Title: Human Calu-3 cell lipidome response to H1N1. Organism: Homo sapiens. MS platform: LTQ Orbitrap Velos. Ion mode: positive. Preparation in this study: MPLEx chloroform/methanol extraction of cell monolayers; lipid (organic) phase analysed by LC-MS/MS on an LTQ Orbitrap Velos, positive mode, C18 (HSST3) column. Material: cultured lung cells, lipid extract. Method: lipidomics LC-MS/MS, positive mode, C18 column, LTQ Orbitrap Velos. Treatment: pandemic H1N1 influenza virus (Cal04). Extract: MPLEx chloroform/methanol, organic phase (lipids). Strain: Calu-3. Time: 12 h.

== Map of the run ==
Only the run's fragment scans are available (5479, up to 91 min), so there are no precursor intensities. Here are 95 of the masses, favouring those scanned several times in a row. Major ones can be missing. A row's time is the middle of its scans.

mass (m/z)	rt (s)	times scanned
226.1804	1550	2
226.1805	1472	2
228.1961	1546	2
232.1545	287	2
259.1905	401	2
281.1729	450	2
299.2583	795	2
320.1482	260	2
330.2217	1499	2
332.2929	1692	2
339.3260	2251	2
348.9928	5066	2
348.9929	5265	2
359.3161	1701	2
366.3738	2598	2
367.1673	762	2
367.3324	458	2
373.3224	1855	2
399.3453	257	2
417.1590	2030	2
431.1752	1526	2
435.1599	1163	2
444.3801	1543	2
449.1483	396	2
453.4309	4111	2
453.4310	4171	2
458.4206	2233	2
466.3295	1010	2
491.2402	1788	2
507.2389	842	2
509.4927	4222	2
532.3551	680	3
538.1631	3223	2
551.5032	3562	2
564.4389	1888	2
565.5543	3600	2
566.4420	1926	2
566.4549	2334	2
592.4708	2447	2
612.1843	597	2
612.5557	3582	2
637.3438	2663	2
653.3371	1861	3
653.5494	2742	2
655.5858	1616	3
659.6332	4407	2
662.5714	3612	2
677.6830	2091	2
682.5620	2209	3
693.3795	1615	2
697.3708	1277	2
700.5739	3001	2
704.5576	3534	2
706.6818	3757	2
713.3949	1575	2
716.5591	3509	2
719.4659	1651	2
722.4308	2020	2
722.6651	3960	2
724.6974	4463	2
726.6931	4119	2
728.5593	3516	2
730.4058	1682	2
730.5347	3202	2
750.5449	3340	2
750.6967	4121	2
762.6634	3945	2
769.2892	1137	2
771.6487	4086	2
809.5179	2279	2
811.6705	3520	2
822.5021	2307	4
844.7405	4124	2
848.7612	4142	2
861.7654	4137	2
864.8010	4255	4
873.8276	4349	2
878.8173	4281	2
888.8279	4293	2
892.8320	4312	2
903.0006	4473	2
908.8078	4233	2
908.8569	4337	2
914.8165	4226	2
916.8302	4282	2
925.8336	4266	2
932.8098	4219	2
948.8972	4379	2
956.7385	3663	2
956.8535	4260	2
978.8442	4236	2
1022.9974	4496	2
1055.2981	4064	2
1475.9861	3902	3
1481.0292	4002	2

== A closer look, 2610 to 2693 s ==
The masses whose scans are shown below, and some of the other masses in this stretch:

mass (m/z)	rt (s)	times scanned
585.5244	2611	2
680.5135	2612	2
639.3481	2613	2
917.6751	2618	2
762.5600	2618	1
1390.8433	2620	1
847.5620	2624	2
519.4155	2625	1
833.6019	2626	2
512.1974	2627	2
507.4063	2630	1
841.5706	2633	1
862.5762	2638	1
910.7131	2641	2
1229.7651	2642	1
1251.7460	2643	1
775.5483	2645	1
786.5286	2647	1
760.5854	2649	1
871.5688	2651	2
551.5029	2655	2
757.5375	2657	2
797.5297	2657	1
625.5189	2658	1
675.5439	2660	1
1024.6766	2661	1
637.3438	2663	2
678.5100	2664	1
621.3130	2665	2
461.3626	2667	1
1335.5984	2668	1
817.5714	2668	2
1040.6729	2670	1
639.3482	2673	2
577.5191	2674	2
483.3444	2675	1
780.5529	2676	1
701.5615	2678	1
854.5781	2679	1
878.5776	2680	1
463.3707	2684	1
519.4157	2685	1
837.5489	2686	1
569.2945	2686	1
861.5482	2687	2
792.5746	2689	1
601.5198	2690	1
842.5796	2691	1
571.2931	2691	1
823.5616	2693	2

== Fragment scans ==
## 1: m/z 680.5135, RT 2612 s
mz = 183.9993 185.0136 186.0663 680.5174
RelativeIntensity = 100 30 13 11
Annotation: Formula candidates: C36H76NO6P2+, score 0.15.

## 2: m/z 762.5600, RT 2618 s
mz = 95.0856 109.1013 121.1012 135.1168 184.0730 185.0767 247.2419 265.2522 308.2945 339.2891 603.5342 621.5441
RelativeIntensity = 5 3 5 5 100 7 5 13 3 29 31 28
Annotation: Ion formula C41H81NO9P+; adduct and structure open. Estimated probability 0.96. Likely class: Glycerophospholipids.
Peaks: 621.5441 C39H73O5+; 603.5342 C39H71O4+; 339.2891 C21H39O3+; 265.2522 C18H33O+; 247.2419 C18H31+; 184.0730 C5H15NO4P+; 135.1168 C10H15+; 121.1012 C9H13+; 95.0856 C7H11+

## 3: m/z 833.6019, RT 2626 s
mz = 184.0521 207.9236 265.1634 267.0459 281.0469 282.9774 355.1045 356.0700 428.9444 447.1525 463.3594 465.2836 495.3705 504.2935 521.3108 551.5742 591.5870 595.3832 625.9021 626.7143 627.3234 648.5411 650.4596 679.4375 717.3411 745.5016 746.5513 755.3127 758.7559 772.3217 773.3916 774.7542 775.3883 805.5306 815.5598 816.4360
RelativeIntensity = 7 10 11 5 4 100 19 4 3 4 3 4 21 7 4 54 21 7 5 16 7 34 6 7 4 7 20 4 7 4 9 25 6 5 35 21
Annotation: Tentative composition C44H86N2O10P+. Another ion of the same compound would help confirm this.

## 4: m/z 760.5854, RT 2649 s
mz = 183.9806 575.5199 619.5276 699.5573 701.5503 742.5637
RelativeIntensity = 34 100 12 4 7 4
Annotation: Tentative composition C42H83NO8P+. A better scan would help confirm this. Estimated probability 0.72.
Peaks: 701.5503 C40H78O7P+ loss of C2H5NO; 619.5276 C39H71O5+

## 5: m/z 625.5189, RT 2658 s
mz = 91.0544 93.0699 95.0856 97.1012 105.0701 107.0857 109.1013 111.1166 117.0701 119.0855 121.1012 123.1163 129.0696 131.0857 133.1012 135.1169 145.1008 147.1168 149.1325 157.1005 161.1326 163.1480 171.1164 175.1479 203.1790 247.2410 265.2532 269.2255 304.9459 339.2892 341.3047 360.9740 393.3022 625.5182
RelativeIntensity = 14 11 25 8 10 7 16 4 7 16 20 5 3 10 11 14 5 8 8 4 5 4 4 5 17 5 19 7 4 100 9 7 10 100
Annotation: Ion C41H69O4+, likely [M+H-H2O]+ of C41H70O5; structure open. Estimated probability 0.73.
Peaks: 625.5182 C41H69O4+ (precursor); 393.3022 C24H41O4+; 341.3047 C21H41O3+; 339.2892 C21H39O3+; 269.2255 C20H29+; 265.2532 C18H33O+; 247.2410 C18H31+; 203.1790 C15H23+; 175.1479 C13H19+; 161.1326 C12H17+; 157.1005 C12H13+; 149.1325 C11H17+; 147.1168 C11H15+; 145.1008 C11H13+; 135.1169 C10H15+; 133.1012 C10H13+; 131.0857 C10H11+; 123.1163 C9H15+; 121.1012 C9H13+; 119.0855 C9H11+; 117.0701 C9H9+; 111.1166 C8H15+; 109.1013 C8H13+; 107.0857 C8H11+; 105.0701 C8H9+; 97.1012 C7H13+; 95.0856 C7H11+; 93.0699 C7H9+; 91.0544 C7H7+

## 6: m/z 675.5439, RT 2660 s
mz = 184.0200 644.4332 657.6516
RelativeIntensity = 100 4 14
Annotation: Tentative composition C37H76N2O6P+. A better scan would help confirm this.

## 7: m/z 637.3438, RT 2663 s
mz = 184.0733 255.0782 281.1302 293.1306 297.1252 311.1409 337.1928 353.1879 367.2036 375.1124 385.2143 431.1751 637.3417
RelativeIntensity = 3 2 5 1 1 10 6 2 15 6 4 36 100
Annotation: Formula candidates: C34H55O7P2+, score 0.26.

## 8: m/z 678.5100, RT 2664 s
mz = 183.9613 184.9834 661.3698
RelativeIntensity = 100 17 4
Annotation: Tentative composition C36H73NO8P+. A better scan would help confirm this. Some main peaks are unassigned, so the spectrum may be mixed.

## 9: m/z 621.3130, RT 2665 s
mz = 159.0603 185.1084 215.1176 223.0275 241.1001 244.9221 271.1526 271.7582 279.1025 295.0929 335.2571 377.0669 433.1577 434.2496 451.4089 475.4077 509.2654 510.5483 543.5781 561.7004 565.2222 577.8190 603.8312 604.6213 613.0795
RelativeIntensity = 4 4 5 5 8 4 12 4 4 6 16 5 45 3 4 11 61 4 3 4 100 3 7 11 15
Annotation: Ion formula C33H51O7P2+; adduct and structure open. A better scan would help confirm this.

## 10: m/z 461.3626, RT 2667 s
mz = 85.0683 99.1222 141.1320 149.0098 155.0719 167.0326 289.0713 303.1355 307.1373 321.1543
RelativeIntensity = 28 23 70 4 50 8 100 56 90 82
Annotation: Tentative composition C29H49O4+. Another ion of the same compound would help confirm this. Some main peaks are unassigned, so the spectrum may be mixed.

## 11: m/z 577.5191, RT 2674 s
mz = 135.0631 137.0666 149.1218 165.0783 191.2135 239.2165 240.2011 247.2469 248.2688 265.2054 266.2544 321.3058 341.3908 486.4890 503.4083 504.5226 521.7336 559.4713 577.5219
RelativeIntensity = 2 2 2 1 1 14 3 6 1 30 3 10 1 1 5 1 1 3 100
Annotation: Ion formula C37H69O4+; adduct and structure open. A better scan would help confirm this.

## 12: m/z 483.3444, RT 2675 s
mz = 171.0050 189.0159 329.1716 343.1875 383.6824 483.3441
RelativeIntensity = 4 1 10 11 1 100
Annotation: Ion C29H48NaO4+, likely [M+Na]+ of C29H48O4; structure open. Estimated probability 0.98. Likely class: Benzene and substituted derivatives.
Peaks: 483.3441 C29H48NaO4+ (precursor); 343.1875 C19H28NaO4+; 329.1716 C18H26NaO4+; 189.0159 C8H6NaO4+
Structure candidates for C29H48O4 [M+Na]+, most likely first: 1-O-decyl 2-O-undecyl benzene-1,2-dicarboxylate, CCCCCCCCCCCOC(=O)c1ccccc1C(=O)OCCCCCCCCCC 0.27; 1-O-decyl 2-O-(9-methyldecyl) benzene-1,2-dicarboxylate, CCCCCCCCCCOC(=O)c1ccccc1C(=O)OCCCCCCCCC(C)C 0.10; CC(C)CCCCCCCCOC(=O)c1ccccc1C(=O)OCCCCCCCC(C)C 0.07; 2-O-(8-methylnonyl) 1-O-undecyl benzene-1,2-dicarboxylate, CCCCCCCCCCCOC(=O)c1ccccc1C(=O)OCCCCCCCC(C)C 0.05; none of these 0.51

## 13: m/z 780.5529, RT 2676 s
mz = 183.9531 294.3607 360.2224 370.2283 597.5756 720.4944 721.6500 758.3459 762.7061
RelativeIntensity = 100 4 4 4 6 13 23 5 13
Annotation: Tentative composition C44H79NO8P+. Some main peaks are unassigned, so the spectrum may be mixed.

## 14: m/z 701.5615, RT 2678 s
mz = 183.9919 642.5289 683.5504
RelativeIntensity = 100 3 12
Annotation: Ion C39H78N2O6P+, likely [M+H]+ of C39H77N2O6P; structure open. A better scan would help confirm this. Estimated probability 0.73.
Peaks: 683.5504 C39H76N2O5P+ loss of H2O; 183.9919 C7H5O4P+•

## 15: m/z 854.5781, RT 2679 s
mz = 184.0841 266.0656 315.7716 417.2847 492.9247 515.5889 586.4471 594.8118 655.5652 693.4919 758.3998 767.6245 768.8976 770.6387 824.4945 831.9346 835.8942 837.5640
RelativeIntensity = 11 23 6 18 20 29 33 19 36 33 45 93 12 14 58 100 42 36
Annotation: Tentative composition C43H85NO13P+. Another ion of the same compound would help confirm this.

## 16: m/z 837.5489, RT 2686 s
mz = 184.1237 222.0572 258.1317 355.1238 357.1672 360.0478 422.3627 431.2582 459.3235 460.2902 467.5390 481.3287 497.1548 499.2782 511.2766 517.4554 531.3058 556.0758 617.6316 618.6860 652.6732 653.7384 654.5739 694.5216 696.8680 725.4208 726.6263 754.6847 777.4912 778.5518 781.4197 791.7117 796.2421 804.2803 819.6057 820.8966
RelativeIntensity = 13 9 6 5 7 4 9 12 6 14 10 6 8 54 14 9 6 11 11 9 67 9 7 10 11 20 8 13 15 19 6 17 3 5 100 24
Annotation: Ion formula C43H82O13P+; adduct and structure open. Another ion of the same compound would help confirm this.

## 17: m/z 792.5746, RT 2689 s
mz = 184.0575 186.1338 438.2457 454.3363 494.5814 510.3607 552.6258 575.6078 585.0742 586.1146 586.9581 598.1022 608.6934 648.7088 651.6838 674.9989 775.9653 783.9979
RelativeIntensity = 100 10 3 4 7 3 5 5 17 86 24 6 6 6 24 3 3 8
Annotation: Tentative composition C42H83NO10P+.

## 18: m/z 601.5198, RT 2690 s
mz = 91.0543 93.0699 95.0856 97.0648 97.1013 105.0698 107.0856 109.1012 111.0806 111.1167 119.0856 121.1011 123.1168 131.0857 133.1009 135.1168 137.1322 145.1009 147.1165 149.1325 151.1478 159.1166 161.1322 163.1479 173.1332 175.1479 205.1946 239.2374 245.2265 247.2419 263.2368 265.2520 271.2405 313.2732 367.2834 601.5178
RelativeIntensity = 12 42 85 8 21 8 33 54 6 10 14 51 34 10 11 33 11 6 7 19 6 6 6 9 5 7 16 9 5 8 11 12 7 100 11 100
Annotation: Tentative composition C39H69O4+.
Peaks: 601.5178 C39H69O4+ (precursor); 367.2834 C22H39O4+; 313.2732 C19H37O3+; 271.2405 C20H31+; 265.2520 C18H33O+; 263.2368 C18H31O+; 247.2419 C18H31+; 245.2265 C18H29+; 239.2374 C16H31O+; 205.1946 C15H25+; 175.1479 C13H19+; 173.1332 C13H17+; 163.1479 C12H19+; 161.1322 C12H17+; 159.1166 C12H15+; 151.1478 C11H19+; 149.1325 C11H17+; 147.1165 C11H15+; 145.1009 C11H13+; 137.1322 C10H17+; 135.1168 C10H15+; 133.1009 C10H13+; 131.0857 C10H11+; 123.1168 C9H15+; 121.1011 C9H13+; 119.0856 C9H11+; 111.1167 C8H15+; 111.0806 C7H11O+; 109.1012 C8H13+; 107.0856 C8H11+; 105.0698 C8H9+; 97.1013 C7H13+; 97.0648 C6H9O+; 95.0856 C7H11+; 93.0699 C7H9+; 91.0543 C7H7+

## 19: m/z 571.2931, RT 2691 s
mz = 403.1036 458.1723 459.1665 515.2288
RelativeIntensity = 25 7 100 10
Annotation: [M+Na]+ of C27H50O7P2; best candidate, uncertain: Belfosdil, CCCCOP(=O)(CC(CCOc1ccccc1)CP(=O)(OCCCC)OCCCC)OCCCC. Estimated probability 0.57. Likely class: Organic phosphonic acids and derivatives.
Peaks: 515.2288 C23H42NaO7P2+ loss of C4H8; 459.1665 C19H34NaO7P2+; 403.1036 C15H26NaO7P2+
Structure candidates for C27H50O7P2 [M+Na]+, most likely first: Belfosdil, CCCCOP(=O)(CC(CCOc1ccccc1)CP(=O)(OCCCC)OCCCC)OCCCC 0.57; none of these 0.43

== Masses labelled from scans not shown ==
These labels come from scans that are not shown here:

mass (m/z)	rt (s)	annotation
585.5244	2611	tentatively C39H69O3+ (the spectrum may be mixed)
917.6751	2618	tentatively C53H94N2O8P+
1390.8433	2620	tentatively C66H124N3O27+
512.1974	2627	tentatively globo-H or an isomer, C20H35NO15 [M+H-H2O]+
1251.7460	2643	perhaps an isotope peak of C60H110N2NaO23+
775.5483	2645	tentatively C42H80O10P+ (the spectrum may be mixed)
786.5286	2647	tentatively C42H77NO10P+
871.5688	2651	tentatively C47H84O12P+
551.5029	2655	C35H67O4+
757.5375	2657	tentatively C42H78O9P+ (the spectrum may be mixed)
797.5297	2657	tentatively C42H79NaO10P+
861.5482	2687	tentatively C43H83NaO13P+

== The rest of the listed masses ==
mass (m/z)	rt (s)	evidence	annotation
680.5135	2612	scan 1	unknown
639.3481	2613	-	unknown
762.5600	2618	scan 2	C41H81NO9P+
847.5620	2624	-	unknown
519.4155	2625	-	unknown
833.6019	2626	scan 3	tentatively C44H86N2O10P+
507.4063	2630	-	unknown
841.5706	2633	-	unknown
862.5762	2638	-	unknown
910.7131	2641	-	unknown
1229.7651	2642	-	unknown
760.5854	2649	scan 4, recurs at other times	tentatively C42H83NO8P+ (perhaps background, or a peak's tail)
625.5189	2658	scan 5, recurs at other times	probably C41H70O5 [M+H-H2O]+ (perhaps background, or a peak's tail)
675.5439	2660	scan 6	tentatively C37H76N2O6P+
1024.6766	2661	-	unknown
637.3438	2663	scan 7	unknown
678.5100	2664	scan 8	tentatively C36H73NO8P+ (the spectrum may be mixed)
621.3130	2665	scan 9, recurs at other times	probably C33H51O7P2+ (perhaps background, or a peak's tail)
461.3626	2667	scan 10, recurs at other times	tentatively C29H49O4+ (the spectrum may be mixed) (perhaps background, or a peak's tail)
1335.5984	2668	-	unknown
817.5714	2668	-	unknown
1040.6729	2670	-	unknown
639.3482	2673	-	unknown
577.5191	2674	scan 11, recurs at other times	probably C37H69O4+ (perhaps background, or a peak's tail)
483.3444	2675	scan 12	probably C29H48O4 [M+Na]+
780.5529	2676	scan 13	tentatively C44H79NO8P+ (the spectrum may be mixed)
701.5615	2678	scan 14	probably C39H77N2O6P [M+H]+
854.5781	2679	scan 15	tentatively C43H85NO13P+
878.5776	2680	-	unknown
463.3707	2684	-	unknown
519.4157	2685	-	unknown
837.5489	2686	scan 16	probably C43H82O13P+
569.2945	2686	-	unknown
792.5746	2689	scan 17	tentatively C42H83NO10P+
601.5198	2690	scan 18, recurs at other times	tentatively C39H69O4+ (perhaps background, or a peak's tail)
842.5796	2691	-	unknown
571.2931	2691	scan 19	tentatively Belfosdil, C27H50O7P2 [M+Na]+
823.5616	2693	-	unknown